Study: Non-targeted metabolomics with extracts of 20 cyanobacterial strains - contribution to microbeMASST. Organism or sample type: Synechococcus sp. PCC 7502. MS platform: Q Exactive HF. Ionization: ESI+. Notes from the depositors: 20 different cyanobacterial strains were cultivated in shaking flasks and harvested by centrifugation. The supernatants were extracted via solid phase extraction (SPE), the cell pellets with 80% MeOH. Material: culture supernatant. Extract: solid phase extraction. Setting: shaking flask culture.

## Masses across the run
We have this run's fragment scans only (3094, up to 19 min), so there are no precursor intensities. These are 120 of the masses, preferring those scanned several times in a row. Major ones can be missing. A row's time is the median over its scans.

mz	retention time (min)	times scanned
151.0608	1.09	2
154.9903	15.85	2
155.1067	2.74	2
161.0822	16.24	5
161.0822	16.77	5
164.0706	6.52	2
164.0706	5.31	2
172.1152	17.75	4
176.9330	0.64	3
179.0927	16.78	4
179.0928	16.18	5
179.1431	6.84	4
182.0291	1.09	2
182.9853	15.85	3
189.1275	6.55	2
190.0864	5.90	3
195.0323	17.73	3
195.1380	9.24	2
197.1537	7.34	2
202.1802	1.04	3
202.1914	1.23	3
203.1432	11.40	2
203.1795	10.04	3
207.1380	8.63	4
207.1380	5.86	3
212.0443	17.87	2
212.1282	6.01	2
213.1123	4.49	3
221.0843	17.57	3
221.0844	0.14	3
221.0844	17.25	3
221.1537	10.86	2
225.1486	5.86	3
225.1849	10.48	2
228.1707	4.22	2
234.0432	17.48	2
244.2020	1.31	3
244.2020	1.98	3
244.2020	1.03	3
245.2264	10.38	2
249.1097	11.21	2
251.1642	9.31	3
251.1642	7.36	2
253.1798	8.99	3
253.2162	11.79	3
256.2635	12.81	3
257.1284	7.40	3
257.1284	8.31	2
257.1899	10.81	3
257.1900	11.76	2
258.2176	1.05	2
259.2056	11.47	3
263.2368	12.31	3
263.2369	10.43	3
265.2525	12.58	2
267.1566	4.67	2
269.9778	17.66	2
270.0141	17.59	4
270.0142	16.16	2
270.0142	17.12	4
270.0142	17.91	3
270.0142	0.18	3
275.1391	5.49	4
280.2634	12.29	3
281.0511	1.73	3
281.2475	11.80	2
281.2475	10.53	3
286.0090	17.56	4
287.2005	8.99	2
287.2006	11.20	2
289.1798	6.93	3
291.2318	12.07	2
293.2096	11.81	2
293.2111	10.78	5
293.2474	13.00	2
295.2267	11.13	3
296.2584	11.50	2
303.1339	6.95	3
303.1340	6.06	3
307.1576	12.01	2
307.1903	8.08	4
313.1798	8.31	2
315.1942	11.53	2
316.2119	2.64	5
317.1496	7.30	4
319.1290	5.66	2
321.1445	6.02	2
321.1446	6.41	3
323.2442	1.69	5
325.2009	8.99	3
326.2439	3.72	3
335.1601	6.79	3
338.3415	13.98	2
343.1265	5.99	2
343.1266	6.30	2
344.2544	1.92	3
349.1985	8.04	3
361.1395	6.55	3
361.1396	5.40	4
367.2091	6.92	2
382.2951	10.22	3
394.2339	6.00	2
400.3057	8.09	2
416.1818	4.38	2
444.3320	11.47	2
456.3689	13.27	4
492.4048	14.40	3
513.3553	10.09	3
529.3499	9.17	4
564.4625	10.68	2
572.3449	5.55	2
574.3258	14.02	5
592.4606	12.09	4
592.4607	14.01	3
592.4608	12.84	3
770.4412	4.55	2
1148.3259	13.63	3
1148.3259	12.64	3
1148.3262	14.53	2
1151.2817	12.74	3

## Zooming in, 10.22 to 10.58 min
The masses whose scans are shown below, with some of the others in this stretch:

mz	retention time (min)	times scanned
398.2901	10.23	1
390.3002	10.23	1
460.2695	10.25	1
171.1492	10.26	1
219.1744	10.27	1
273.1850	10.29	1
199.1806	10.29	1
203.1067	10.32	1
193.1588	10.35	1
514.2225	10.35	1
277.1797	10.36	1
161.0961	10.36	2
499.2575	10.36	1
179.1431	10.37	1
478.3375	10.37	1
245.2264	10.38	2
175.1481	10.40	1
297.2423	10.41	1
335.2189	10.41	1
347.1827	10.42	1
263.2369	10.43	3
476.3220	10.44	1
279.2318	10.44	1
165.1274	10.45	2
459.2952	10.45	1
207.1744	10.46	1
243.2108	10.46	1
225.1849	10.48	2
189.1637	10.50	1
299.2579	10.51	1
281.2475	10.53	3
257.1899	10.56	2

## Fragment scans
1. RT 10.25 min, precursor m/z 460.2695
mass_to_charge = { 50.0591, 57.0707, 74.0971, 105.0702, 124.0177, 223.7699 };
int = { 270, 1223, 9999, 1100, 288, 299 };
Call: Ranked ion formulas (unconfirmed): C26H38NO6+ 0.63. Under C26H38NO6+: fragment formulas: 105.0702 C8H9+, 74.0971 C4H12N+, 57.0707 C4H9+.

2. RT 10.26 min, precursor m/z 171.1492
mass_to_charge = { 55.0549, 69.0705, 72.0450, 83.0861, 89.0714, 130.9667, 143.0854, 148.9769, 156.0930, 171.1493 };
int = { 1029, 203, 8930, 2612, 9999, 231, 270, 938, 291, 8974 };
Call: C9H19N2O+; most likely C9H18N2O as [M+H]+. No structure assigned. Estimated probability 0.90.
Peaks:
171.1493 C9H19N2O+ precursor
89.0714 C3H9N2O+ loss of C6H10
83.0861 C6H11+ loss of C3H8N2O
72.0450 C3H6NO+ loss of C6H13N
55.0549 C4H7+
Candidates for C9H18N2O [M+H]+, with the chance of each:
3-Cyclohexyl-1,1-dimethylurea, CN(C)C(=O)NC1CCCCC1: 0.28
something else: 0.72

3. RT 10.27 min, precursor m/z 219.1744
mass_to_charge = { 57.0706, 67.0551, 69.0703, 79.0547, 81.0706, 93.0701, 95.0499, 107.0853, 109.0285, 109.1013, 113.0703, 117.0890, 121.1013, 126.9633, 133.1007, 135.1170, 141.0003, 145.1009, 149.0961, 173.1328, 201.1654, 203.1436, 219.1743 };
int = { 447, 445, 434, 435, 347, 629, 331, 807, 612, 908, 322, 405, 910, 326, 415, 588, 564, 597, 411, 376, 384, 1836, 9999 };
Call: Composition C15H23O+; not identified further. Estimated probability 1.00.
Peaks:
219.1743 C15H23O+ precursor
203.1436 C14H19O+ loss of CH4
173.1328 C13H17+ loss of C2H6O
149.0961 C10H13O+ loss of C5H10
145.1009 C11H13+ loss of C4H10O
135.1170 C10H15+ loss of C5H8O
133.1007 C10H13+ loss of C5H10O
121.1013 C9H13+ loss of C6H10O
109.1013 C8H13+
107.0853 C8H11+
95.0499 C6H7O+
93.0701 C7H9+
81.0706 C6H9+
79.0547 C6H7+
69.0703 C5H9+
67.0551 C5H7+
57.0706 C4H9+
Candidates for C15H24O2 [M+H-H2O]+, with the chance of each:
Geranyl tiglate, CC=C(C)C(=O)OCC=C(C)CCC=C(C)C: 0.30
3,5-Di-tert-butyl-4-hydroxybenzyl alcohol, CC(C)(C)c1cc(CO)cc(C(C)(C)C)c1O: 0.05
2,6-di-tert-butyl-4-methoxyphenol, COc1cc(C(C)(C)C)c(O)c(C(C)(C)C)c1: 0.04
something else: 0.61

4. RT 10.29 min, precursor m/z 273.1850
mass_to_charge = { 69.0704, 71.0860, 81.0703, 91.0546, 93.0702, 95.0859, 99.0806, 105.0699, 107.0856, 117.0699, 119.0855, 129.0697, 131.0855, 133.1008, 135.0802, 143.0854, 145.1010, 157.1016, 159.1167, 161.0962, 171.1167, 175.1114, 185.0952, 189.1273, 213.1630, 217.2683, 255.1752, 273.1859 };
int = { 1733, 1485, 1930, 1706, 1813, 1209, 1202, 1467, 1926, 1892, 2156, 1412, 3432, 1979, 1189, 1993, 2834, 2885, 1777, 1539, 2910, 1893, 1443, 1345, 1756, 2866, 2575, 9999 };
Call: Composition C18H25O2+; not identified further. Estimated probability 1.00.
Peaks:
273.1859 C18H25O2+ precursor
255.1752 C18H23O+ loss of H2O
189.1273 C13H17O+ loss of C5H8O
175.1114 C12H15O+ loss of C6H10O
171.1167 C13H15+
161.0962 C11H13O+
159.1167 C12H15+
157.1016 C12H13+
145.1010 C11H13+
143.0854 C11H11+
135.0802 C9H11O+
133.1008 C10H13+
131.0855 C10H11+
129.0697 C10H9+
119.0855 C9H11+
117.0699 C9H9+
107.0856 C8H11+
105.0699 C8H9+
99.0806 C6H11O+
95.0859 C7H11+
93.0702 C7H9+
91.0546 C7H7+
81.0703 C6H9+
71.0860 C5H11+
69.0704 C5H9+

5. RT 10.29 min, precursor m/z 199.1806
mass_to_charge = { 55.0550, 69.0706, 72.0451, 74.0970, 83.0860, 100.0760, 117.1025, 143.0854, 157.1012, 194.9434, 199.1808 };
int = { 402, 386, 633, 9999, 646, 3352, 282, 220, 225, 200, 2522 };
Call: C11H23N2O+; most likely C11H22N2O as [M+H]+. No structure assigned. Estimated probability 0.96. Class: Organic carbonic acids and derivatives.
Peaks:
199.1808 C11H23N2O+ precursor
100.0760 C5H10NO+ loss of C6H13N
83.0860 C6H11+
74.0970 C4H12N+
72.0451 C3H6NO+
55.0550 C4H7+
Candidates for C11H22N2O [M+H]+, with the chance of each:
3-cyclohexyl-1,1-diethylurea, CCN(CC)C(=O)NC1CCCCC1: 0.20
something else: 0.80

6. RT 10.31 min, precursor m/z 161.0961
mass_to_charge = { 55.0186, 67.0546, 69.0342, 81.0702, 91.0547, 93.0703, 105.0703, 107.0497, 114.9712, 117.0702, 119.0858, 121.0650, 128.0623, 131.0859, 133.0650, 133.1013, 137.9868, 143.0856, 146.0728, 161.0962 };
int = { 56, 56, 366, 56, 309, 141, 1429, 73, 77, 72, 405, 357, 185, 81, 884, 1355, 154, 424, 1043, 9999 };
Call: Composition C11H13O+; not identified further. Estimated probability 1.00.
Peaks:
161.0962 C11H13O+ precursor
146.0728 C10H10O+•
143.0856 C11H11+ loss of H2O
133.1013 C10H13+ loss of CO
133.0650 C9H9O+ loss of C2H4
131.0859 C10H11+ loss of CH2O
128.0623 C10H8+•
121.0650 C8H9O+ loss of C3H4
119.0858 C9H11+ loss of C2H2O
117.0702 C9H9+ loss of C2H4O
107.0497 C7H7O+ loss of C4H6
105.0703 C8H9+ loss of C3H4O
93.0703 C7H9+ loss of C4H4O
91.0547 C7H7+ loss of C4H6O
69.0342 C4H5O+ loss of C7H8

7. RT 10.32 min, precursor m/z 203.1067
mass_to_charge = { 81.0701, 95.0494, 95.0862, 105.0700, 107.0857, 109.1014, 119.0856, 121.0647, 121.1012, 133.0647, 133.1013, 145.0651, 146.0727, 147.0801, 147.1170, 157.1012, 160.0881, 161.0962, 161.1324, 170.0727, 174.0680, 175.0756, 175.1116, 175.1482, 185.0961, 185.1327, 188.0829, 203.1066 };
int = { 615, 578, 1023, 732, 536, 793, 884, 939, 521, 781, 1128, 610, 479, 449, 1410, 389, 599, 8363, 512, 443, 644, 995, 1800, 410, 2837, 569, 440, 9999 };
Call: Composition C13H15O2+; not identified further. Estimated probability 1.00.
Peaks:
203.1066 C13H15O2+ precursor
185.0961 C13H13O+ loss of H2O
175.1116 C12H15O+ loss of CO
175.0756 C11H11O2+ loss of C2H4
161.0962 C11H13O+ loss of C2H2O
157.1012 C12H13+ loss of CH2O2
147.1170 C11H15+ loss of C2O2
147.0801 C10H11O+ loss of C3H4O
145.0651 C10H9O+ loss of C3H6O
133.1013 C10H13+ loss of C3H2O2
133.0647 C9H9O+ loss of C4H6O
121.1012 C9H13+ loss of C4H2O2
121.0647 C8H9O+ loss of C5H6O
119.0856 C9H11+ loss of C4H4O2
107.0857 C8H11+ loss of C5H4O2
105.0700 C8H9+ loss of C5H6O2
95.0862 C7H11+
95.0494 C6H7O+
81.0701 C6H9+

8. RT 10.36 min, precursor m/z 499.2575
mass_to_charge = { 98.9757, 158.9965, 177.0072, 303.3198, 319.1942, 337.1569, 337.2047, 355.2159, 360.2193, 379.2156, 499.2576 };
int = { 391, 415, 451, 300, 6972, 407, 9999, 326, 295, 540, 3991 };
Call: Mass differences fit C6H10O5 to 337.2047, C6H12O6 to 319.1942.

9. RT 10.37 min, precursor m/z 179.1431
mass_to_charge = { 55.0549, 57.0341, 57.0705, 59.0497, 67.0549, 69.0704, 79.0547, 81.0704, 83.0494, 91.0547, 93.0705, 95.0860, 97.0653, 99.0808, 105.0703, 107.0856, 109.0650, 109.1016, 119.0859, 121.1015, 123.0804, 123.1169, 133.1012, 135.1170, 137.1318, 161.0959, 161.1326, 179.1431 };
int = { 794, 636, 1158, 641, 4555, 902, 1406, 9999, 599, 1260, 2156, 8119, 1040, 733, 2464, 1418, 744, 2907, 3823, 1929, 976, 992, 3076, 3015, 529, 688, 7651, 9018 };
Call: Composition C12H19O+; not identified further. Estimated probability 1.00.
Peaks:
179.1431 C12H19O+ precursor
161.1326 C12H17+ loss of H2O
135.1170 C10H15+ loss of C2H4O
133.1012 C10H13+ loss of C2H6O
123.1169 C9H15+ loss of C3H4O
123.0804 C8H11O+ loss of C4H8
121.1015 C9H13+ loss of C3H6O
119.0859 C9H11+ loss of C3H8O
109.1016 C8H13+ loss of C4H6O
109.0650 C7H9O+ loss of C5H10
107.0856 C8H11+ loss of C4H8O
105.0703 C8H9+ loss of C4H10O
99.0808 C6H11O+ loss of C6H8
97.0653 C6H9O+ loss of C6H10
95.0860 C7H11+ loss of C5H8O
93.0705 C7H9+ loss of C5H10O
91.0547 C7H7+ loss of C5H12O
83.0494 C5H7O+ loss of C7H12
81.0704 C6H9+ loss of C6H10O
79.0547 C6H7+
69.0704 C5H9+
67.0549 C5H7+
59.0497 C3H7O+
57.0705 C4H9+
57.0341 C3H5O+
55.0549 C4H7+

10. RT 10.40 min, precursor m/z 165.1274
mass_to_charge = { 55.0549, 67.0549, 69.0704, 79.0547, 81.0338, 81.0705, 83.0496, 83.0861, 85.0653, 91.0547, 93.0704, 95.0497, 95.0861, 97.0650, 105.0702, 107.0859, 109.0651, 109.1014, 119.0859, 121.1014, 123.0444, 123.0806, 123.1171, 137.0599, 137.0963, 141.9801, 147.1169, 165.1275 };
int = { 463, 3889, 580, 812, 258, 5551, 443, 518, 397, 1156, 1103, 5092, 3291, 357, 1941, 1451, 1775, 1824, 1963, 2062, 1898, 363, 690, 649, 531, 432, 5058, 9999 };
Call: Composition C11H17O+; not identified further. Estimated probability 1.00.
Peaks:
165.1275 C11H17O+ precursor
147.1169 C11H15+ loss of H2O
137.0963 C9H13O+ loss of C2H4
123.1171 C9H15+ loss of C2H2O
123.0806 C8H11O+ loss of C3H6
121.1014 C9H13+ loss of C2H4O
119.0859 C9H11+ loss of C2H6O
109.1014 C8H13+ loss of C3H4O
109.0651 C7H9O+ loss of C4H8
107.0859 C8H11+ loss of C3H6O
105.0702 C8H9+ loss of C3H8O
97.0650 C6H9O+ loss of C5H8
95.0861 C7H11+ loss of C4H6O
95.0497 C6H7O+ loss of C5H10
93.0704 C7H9+ loss of C4H8O
91.0547 C7H7+ loss of C4H10O
85.0653 C5H9O+ loss of C6H8
83.0861 C6H11+ loss of C5H6O
83.0496 C5H7O+ loss of C6H10
81.0705 C6H9+ loss of C5H8O
81.0338 C5H5O+ loss of C6H12
79.0547 C6H7+ loss of C5H10O
69.0704 C5H9+ loss of C6H8O
67.0549 C5H7+ loss of C6H10O
55.0549 C4H7+

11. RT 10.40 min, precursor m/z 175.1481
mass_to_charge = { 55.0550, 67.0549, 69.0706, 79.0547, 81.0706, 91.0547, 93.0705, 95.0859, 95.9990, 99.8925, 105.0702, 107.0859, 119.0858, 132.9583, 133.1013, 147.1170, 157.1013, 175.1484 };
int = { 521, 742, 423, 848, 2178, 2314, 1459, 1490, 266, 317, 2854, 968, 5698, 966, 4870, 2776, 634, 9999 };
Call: Composition C13H19+; not identified further. Estimated probability 1.00.
Peaks:
175.1484 C13H19+ precursor
147.1170 C11H15+ loss of C2H4
133.1013 C10H13+ loss of C3H6
119.0858 C9H11+ loss of C4H8
107.0859 C8H11+ loss of C5H8
105.0702 C8H9+ loss of C5H10
95.0859 C7H11+ loss of C6H8
93.0705 C7H9+ loss of C6H10
91.0547 C7H7+ loss of C6H12
81.0706 C6H9+ loss of C7H10
79.0547 C6H7+ loss of C7H12
69.0706 C5H9+
67.0549 C5H7+
55.0550 C4H7+

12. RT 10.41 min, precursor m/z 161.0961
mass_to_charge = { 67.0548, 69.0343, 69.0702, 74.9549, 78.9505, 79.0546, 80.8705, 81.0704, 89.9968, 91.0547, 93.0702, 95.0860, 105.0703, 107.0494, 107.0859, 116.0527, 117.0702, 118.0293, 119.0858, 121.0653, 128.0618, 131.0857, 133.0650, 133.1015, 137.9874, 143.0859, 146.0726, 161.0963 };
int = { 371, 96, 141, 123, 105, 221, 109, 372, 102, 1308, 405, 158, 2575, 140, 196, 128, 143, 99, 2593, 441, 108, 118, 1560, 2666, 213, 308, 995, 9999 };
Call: Composition C11H13O+; not identified further. Estimated probability 0.99.
Peaks:
161.0963 C11H13O+ precursor
146.0726 C10H10O+•
143.0859 C11H11+ loss of H2O
133.1015 C10H13+ loss of CO
133.0650 C9H9O+ loss of C2H4
131.0857 C10H11+ loss of CH2O
121.0653 C8H9O+ loss of C3H4
119.0858 C9H11+ loss of C2H2O
117.0702 C9H9+ loss of C2H4O
107.0859 C8H11+ loss of C3H2O
107.0494 C7H7O+ loss of C4H6
105.0703 C8H9+ loss of C3H4O
95.0860 C7H11+ loss of C4H2O
93.0702 C7H9+ loss of C4H4O
91.0547 C7H7+ loss of C4H6O
81.0704 C6H9+ loss of C5H4O
79.0546 C6H7+ loss of C5H6O
69.0702 C5H9+ loss of C6H4O
67.0548 C5H7+ loss of C6H6O

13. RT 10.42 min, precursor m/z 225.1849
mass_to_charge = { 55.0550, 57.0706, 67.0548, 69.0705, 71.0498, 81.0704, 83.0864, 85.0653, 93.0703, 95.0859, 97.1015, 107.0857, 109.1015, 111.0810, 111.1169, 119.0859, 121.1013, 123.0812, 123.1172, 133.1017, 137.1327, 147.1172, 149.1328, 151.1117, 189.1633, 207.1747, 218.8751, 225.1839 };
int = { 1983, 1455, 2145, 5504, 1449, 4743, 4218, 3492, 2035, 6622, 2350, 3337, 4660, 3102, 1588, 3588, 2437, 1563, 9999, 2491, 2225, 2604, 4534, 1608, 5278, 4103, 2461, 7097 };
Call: Composition C14H25O2+; not identified further. Estimated probability 1.00.
Peaks:
225.1839 C14H25O2+ precursor
207.1747 C14H23O+ loss of H2O
151.1117 C10H15O+ loss of C4H10O
149.1328 C11H17+ loss of C3H8O2
147.1172 C11H15+
137.1327 C10H17+ loss of C4H8O2
123.1172 C9H15+
123.0812 C8H11O+
121.1013 C9H13+
119.0859 C9H11+
111.1169 C8H15+
111.0810 C7H11O+
109.1015 C8H13+
107.0857 C8H11+
97.1015 C7H13+
95.0859 C7H11+
93.0703 C7H9+
85.0653 C5H9O+
83.0864 C6H11+
81.0704 C6H9+
71.0498 C4H7O+
69.0705 C5H9+
67.0548 C5H7+
57.0706 C4H9+
55.0550 C4H7+

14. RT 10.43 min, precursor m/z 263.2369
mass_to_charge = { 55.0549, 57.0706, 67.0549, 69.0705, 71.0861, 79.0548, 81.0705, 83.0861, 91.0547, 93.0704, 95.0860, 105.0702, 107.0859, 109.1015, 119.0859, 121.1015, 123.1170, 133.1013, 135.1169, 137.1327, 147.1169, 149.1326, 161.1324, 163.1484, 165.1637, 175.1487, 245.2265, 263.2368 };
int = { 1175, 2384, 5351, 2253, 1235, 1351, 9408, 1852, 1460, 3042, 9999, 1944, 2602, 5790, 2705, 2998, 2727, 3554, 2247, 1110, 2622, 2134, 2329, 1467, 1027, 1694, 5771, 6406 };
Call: Composition C18H31O+; not identified further. Estimated probability 1.00.
Peaks:
263.2368 C18H31O+ precursor
245.2265 C18H29+ loss of H2O
175.1487 C13H19+ loss of C5H12O
165.1637 C12H21+ loss of C6H10O
163.1484 C12H19+
161.1324 C12H17+
149.1326 C11H17+
147.1169 C11H15+
137.1327 C10H17+
135.1169 C10H15+
133.1013 C10H13+
123.1170 C9H15+
121.1015 C9H13+
119.0859 C9H11+
109.1015 C8H13+
107.0859 C8H11+
105.0702 C8H9+
95.0860 C7H11+
93.0704 C7H9+
91.0547 C7H7+
83.0861 C6H11+
81.0705 C6H9+
79.0548 C6H7+
71.0861 C5H11+
69.0705 C5H9+
67.0549 C5H7+
57.0706 C4H9+
55.0549 C4H7+

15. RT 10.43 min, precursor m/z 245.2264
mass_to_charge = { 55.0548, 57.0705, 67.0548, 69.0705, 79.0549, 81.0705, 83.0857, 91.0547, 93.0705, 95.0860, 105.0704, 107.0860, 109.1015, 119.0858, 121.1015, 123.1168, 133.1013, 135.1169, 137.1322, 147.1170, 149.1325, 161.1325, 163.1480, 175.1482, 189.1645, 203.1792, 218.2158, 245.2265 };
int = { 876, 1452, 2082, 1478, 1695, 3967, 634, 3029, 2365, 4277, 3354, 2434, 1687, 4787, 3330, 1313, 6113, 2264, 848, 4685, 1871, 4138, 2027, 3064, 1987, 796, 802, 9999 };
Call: Composition C18H29+; not identified further. Estimated probability 1.00.
Peaks:
245.2265 C18H29+ precursor
203.1792 C15H23+ loss of C3H6
189.1645 C14H21+ loss of C4H8
175.1482 C13H19+ loss of C5H10
163.1480 C12H19+ loss of C6H10
161.1325 C12H17+ loss of C6H12
149.1325 C11H17+ loss of C7H12
147.1170 C11H15+ loss of C7H14
137.1322 C10H17+
135.1169 C10H15+
133.1013 C10H13+
123.1168 C9H15+
121.1015 C9H13+
119.0858 C9H11+
109.1015 C8H13+
107.0860 C8H11+
105.0704 C8H9+
95.0860 C7H11+
93.0705 C7H9+
91.0547 C7H7+
83.0857 C6H11+
81.0705 C6H9+
79.0549 C6H7+
69.0705 C5H9+
67.0548 C5H7+
57.0705 C4H9+
55.0548 C4H7+

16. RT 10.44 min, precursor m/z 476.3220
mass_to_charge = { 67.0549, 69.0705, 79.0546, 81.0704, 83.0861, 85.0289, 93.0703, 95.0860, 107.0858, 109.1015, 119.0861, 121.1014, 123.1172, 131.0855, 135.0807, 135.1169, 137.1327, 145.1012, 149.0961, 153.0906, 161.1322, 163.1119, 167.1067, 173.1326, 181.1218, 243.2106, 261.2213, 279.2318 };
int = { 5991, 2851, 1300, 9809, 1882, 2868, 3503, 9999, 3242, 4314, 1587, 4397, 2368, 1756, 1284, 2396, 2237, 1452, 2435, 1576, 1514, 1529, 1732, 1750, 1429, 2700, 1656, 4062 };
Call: C24H46NO8+; most likely C24H42O8 as [M+NH4]+. No structure assigned. Estimated probability 0.90.
Peaks:
279.2318 C18H31O2+
261.2213 C18H29O+
243.2106 C18H27+
173.1326 C13H17+
167.1067 C10H15O2+
163.1119 C11H15O+
161.1322 C12H17+
153.0906 C9H13O2+
149.0961 C10H13O+
145.1012 C11H13+
137.1327 C10H17+
135.1169 C10H15+
135.0807 C9H11O+
131.0855 C10H11+
123.1172 C9H15+
121.1014 C9H13+
119.0861 C9H11+
109.1015 C8H13+
107.0858 C8H11+
95.0860 C7H11+
93.0703 C7H9+
85.0289 C4H5O2+
83.0861 C6H11+
81.0704 C6H9+
79.0546 C6H7+
69.0705 C5H9+
67.0549 C5H7+

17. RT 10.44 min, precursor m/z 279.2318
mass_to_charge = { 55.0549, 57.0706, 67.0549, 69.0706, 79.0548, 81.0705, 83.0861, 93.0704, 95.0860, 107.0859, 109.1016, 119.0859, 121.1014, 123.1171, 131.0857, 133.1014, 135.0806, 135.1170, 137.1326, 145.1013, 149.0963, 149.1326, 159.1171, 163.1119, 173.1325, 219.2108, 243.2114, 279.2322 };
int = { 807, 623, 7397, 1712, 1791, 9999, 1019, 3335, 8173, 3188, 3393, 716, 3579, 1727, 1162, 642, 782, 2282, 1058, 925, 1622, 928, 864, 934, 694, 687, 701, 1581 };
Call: Composition C18H31O2+; not identified further. Estimated probability 1.00. Class: Fatty Acyls.
Peaks:
279.2322 C18H31O2+ precursor
243.2114 C18H27+ loss of 2 H2O
219.2108 C16H27+ loss of C2H4O2
163.1119 C11H15O+
149.1326 C11H17+
149.0963 C10H13O+
145.1013 C11H13+
137.1326 C10H17+
135.1170 C10H15+
135.0806 C9H11O+
133.1014 C10H13+
131.0857 C10H11+
123.1171 C9H15+
121.1014 C9H13+
119.0859 C9H11+
109.1016 C8H13+
107.0859 C8H11+
95.0860 C7H11+
93.0704 C7H9+
83.0861 C6H11+
81.0705 C6H9+
79.0548 C6H7+
69.0706 C5H9+
67.0549 C5H7+
57.0706 C4H9+
55.0549 C4H7+

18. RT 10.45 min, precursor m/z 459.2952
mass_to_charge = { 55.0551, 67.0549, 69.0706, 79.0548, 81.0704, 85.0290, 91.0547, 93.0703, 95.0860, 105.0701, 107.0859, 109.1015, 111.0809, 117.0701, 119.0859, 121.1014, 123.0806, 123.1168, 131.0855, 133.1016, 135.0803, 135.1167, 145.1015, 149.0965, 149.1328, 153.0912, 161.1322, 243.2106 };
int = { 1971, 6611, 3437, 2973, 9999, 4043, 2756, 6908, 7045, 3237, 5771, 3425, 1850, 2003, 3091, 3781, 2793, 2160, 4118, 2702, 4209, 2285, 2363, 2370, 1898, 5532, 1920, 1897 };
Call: Elutes with scan 16, and together they fit one molecule, C24H42O8, as [M+NH4]+ there and [M+H]+ here. So this ion is probably C24H43O8+.
Peaks:
243.2106 C18H27+
161.1322 C12H17+
153.0912 C9H13O2+
149.1328 C11H17+
149.0965 C10H13O+
145.1015 C11H13+
135.1167 C10H15+
135.0803 C9H11O+
133.1016 C10H13+
131.0855 C10H11+
123.1168 C9H15+
123.0806 C8H11O+
121.1014 C9H13+
119.0859 C9H11+
117.0701 C9H9+
111.0809 C7H11O+
109.1015 C8H13+
107.0859 C8H11+
105.0701 C8H9+
95.0860 C7H11+
93.0703 C7H9+
91.0547 C7H7+
85.0290 C4H5O2+
81.0704 C6H9+
79.0548 C6H7+
69.0706 C5H9+
67.0549 C5H7+
55.0551 C4H7+

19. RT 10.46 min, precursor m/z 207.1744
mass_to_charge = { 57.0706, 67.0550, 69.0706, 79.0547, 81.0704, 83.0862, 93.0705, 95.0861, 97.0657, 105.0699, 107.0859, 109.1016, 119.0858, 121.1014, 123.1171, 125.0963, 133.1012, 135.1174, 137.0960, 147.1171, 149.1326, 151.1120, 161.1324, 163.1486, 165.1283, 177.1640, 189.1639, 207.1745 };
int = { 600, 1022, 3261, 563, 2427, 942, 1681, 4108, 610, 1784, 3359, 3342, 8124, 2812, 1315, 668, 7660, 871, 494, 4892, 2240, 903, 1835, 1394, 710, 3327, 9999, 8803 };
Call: Composition C14H23O+; not identified further. Estimated probability 1.00.
Peaks:
207.1745 C14H23O+ precursor
189.1639 C14H21+ loss of H2O
177.1640 C13H21+ loss of CH2O
165.1283 C11H17O+ loss of C3H6
163.1486 C12H19+ loss of C2H4O
161.1324 C12H17+ loss of C2H6O
151.1120 C10H15O+ loss of C4H8
149.1326 C11H17+ loss of C3H6O
147.1171 C11H15+ loss of C3H8O
137.0960 C9H13O+ loss of C5H10
135.1174 C10H15+ loss of C4H8O
133.1012 C10H13+ loss of C4H10O
125.0963 C8H13O+ loss of C6H10
123.1171 C9H15+ loss of C5H8O
121.1014 C9H13+ loss of C5H10O
119.0858 C9H11+ loss of C5H12O
109.1016 C8H13+ loss of C6H10O
107.0859 C8H11+
105.0699 C8H9+
97.0657 C6H9O+
95.0861 C7H11+
93.0705 C7H9+
83.0862 C6H11+
81.0704 C6H9+
79.0547 C6H7+
69.0706 C5H9+
67.0550 C5H7+
57.0706 C4H9+

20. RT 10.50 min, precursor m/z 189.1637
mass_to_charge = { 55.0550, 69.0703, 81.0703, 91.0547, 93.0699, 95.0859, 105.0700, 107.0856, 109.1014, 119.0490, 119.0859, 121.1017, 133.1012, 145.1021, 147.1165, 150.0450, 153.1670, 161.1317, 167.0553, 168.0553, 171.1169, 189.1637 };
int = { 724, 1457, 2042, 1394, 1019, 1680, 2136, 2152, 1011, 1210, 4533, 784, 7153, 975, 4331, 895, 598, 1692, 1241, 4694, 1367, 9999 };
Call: Composition C14H21+; not identified further. Estimated probability 1.00.
Peaks:
189.1637 C14H21+ precursor
147.1165 C11H15+ loss of C3H6
145.1021 C11H13+ loss of C3H8
133.1012 C10H13+ loss of C4H8
121.1017 C9H13+ loss of C5H8
119.0859 C9H11+ loss of C5H10
109.1014 C8H13+ loss of C6H8
107.0856 C8H11+ loss of C6H10
105.0700 C8H9+ loss of C6H12
95.0859 C7H11+ loss of C7H10
93.0699 C7H9+ loss of C7H12
91.0547 C7H7+ loss of C7H14
81.0703 C6H9+
69.0703 C5H9+
55.0550 C4H7+

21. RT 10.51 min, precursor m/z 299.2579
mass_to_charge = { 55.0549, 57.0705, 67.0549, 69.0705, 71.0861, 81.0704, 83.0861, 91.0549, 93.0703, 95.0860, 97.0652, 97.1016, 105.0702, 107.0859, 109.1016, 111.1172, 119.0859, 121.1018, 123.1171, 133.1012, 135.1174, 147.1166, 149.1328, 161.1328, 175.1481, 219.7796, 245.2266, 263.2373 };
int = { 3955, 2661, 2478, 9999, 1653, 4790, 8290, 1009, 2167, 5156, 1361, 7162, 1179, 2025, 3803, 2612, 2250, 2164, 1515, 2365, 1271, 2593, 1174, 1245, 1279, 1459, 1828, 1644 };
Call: Composition C18H35O3+; not identified further. Estimated probability 1.00.
Peaks:
263.2373 C18H31O+ loss of 2 H2O
245.2266 C18H29+ loss of 3 H2O
161.1328 C12H17+
149.1328 C11H17+
147.1166 C11H15+
135.1174 C10H15+
133.1012 C10H13+
123.1171 C9H15+
121.1018 C9H13+
119.0859 C9H11+
111.1172 C8H15+
109.1016 C8H13+
107.0859 C8H11+
105.0702 C8H9+
97.1016 C7H13+
97.0652 C6H9O+
95.0860 C7H11+
93.0703 C7H9+
91.0549 C7H7+
83.0861 C6H11+
81.0704 C6H9+
71.0861 C5H11+
69.0705 C5H9+
67.0549 C5H7+
57.0705 C4H9+
55.0549 C4H7+

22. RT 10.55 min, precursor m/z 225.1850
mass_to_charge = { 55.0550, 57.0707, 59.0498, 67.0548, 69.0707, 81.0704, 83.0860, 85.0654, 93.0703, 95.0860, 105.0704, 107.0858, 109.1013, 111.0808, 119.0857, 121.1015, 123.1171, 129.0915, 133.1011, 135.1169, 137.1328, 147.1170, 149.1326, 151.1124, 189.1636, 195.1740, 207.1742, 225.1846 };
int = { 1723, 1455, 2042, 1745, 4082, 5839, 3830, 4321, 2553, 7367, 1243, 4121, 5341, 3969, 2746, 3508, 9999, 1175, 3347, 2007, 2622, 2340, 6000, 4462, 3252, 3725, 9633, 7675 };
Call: Composition C14H25O2+; not identified further. Estimated probability 1.00.
Peaks:
225.1846 C14H25O2+ precursor
207.1742 C14H23O+ loss of H2O
195.1740 C13H23O+ loss of CH2O
189.1636 C14H21+ loss of 2 H2O
151.1124 C10H15O+ loss of C4H10O
149.1326 C11H17+ loss of C3H8O2
147.1170 C11H15+
137.1328 C10H17+ loss of C4H8O2
135.1169 C10H15+ loss of C4H10O2
129.0915 C7H13O2+ loss of C7H12
123.1171 C9H15+
121.1015 C9H13+
119.0857 C9H11+
111.0808 C7H11O+
109.1013 C8H13+
107.0858 C8H11+
105.0704 C8H9+
95.0860 C7H11+
93.0703 C7H9+
85.0654 C5H9O+
83.0860 C6H11+
81.0704 C6H9+
69.0707 C5H9+
67.0548 C5H7+
59.0498 C3H7O+
57.0707 C4H9+
55.0550 C4H7+

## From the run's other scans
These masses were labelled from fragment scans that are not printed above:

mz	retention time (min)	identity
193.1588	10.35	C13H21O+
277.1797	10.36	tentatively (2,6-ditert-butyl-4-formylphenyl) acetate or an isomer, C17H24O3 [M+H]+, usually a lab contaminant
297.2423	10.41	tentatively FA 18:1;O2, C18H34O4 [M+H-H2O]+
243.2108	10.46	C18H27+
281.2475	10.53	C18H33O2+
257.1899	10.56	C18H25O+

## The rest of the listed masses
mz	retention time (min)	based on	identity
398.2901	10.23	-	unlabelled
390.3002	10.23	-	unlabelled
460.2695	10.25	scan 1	unlabelled
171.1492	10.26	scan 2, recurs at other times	probably C9H18N2O [M+H]+ (perhaps background, or a peak's tail)
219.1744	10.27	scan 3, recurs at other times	C15H23O+ (perhaps background, or a peak's tail)
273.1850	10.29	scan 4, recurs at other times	C18H25O2+ (perhaps background, or a peak's tail)
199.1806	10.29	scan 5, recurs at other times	probably C11H22N2O [M+H]+ (perhaps background, or a peak's tail)
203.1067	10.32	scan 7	C13H15O2+
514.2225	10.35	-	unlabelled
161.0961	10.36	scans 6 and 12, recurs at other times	C11H13O+ (perhaps background, or a peak's tail)
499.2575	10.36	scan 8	unlabelled
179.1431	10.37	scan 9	C12H19O+
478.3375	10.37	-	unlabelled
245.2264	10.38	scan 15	C18H29+
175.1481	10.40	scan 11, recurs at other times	C13H19+ (perhaps background, or a peak's tail)
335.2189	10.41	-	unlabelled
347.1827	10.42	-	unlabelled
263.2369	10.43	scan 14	C18H31O+
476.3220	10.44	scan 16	probably C24H42O8 [M+NH4]+
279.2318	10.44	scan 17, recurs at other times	C18H31O2+ (perhaps background, or a peak's tail)
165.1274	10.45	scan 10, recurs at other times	C11H17O+ (perhaps background, or a peak's tail)
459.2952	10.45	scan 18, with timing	probably [M+H]+ of the molecule that gives 476.3220 (C24H42O8)
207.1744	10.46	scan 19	C14H23O+
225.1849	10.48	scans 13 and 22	C14H25O2+
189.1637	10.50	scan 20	C14H21+
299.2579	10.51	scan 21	C18H35O3+

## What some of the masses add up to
- At 10.44 min, 2 masses probably come from one molecule, C24H42O8: 476.3220 [M+NH4]+ and 459.2952 [M+H]+.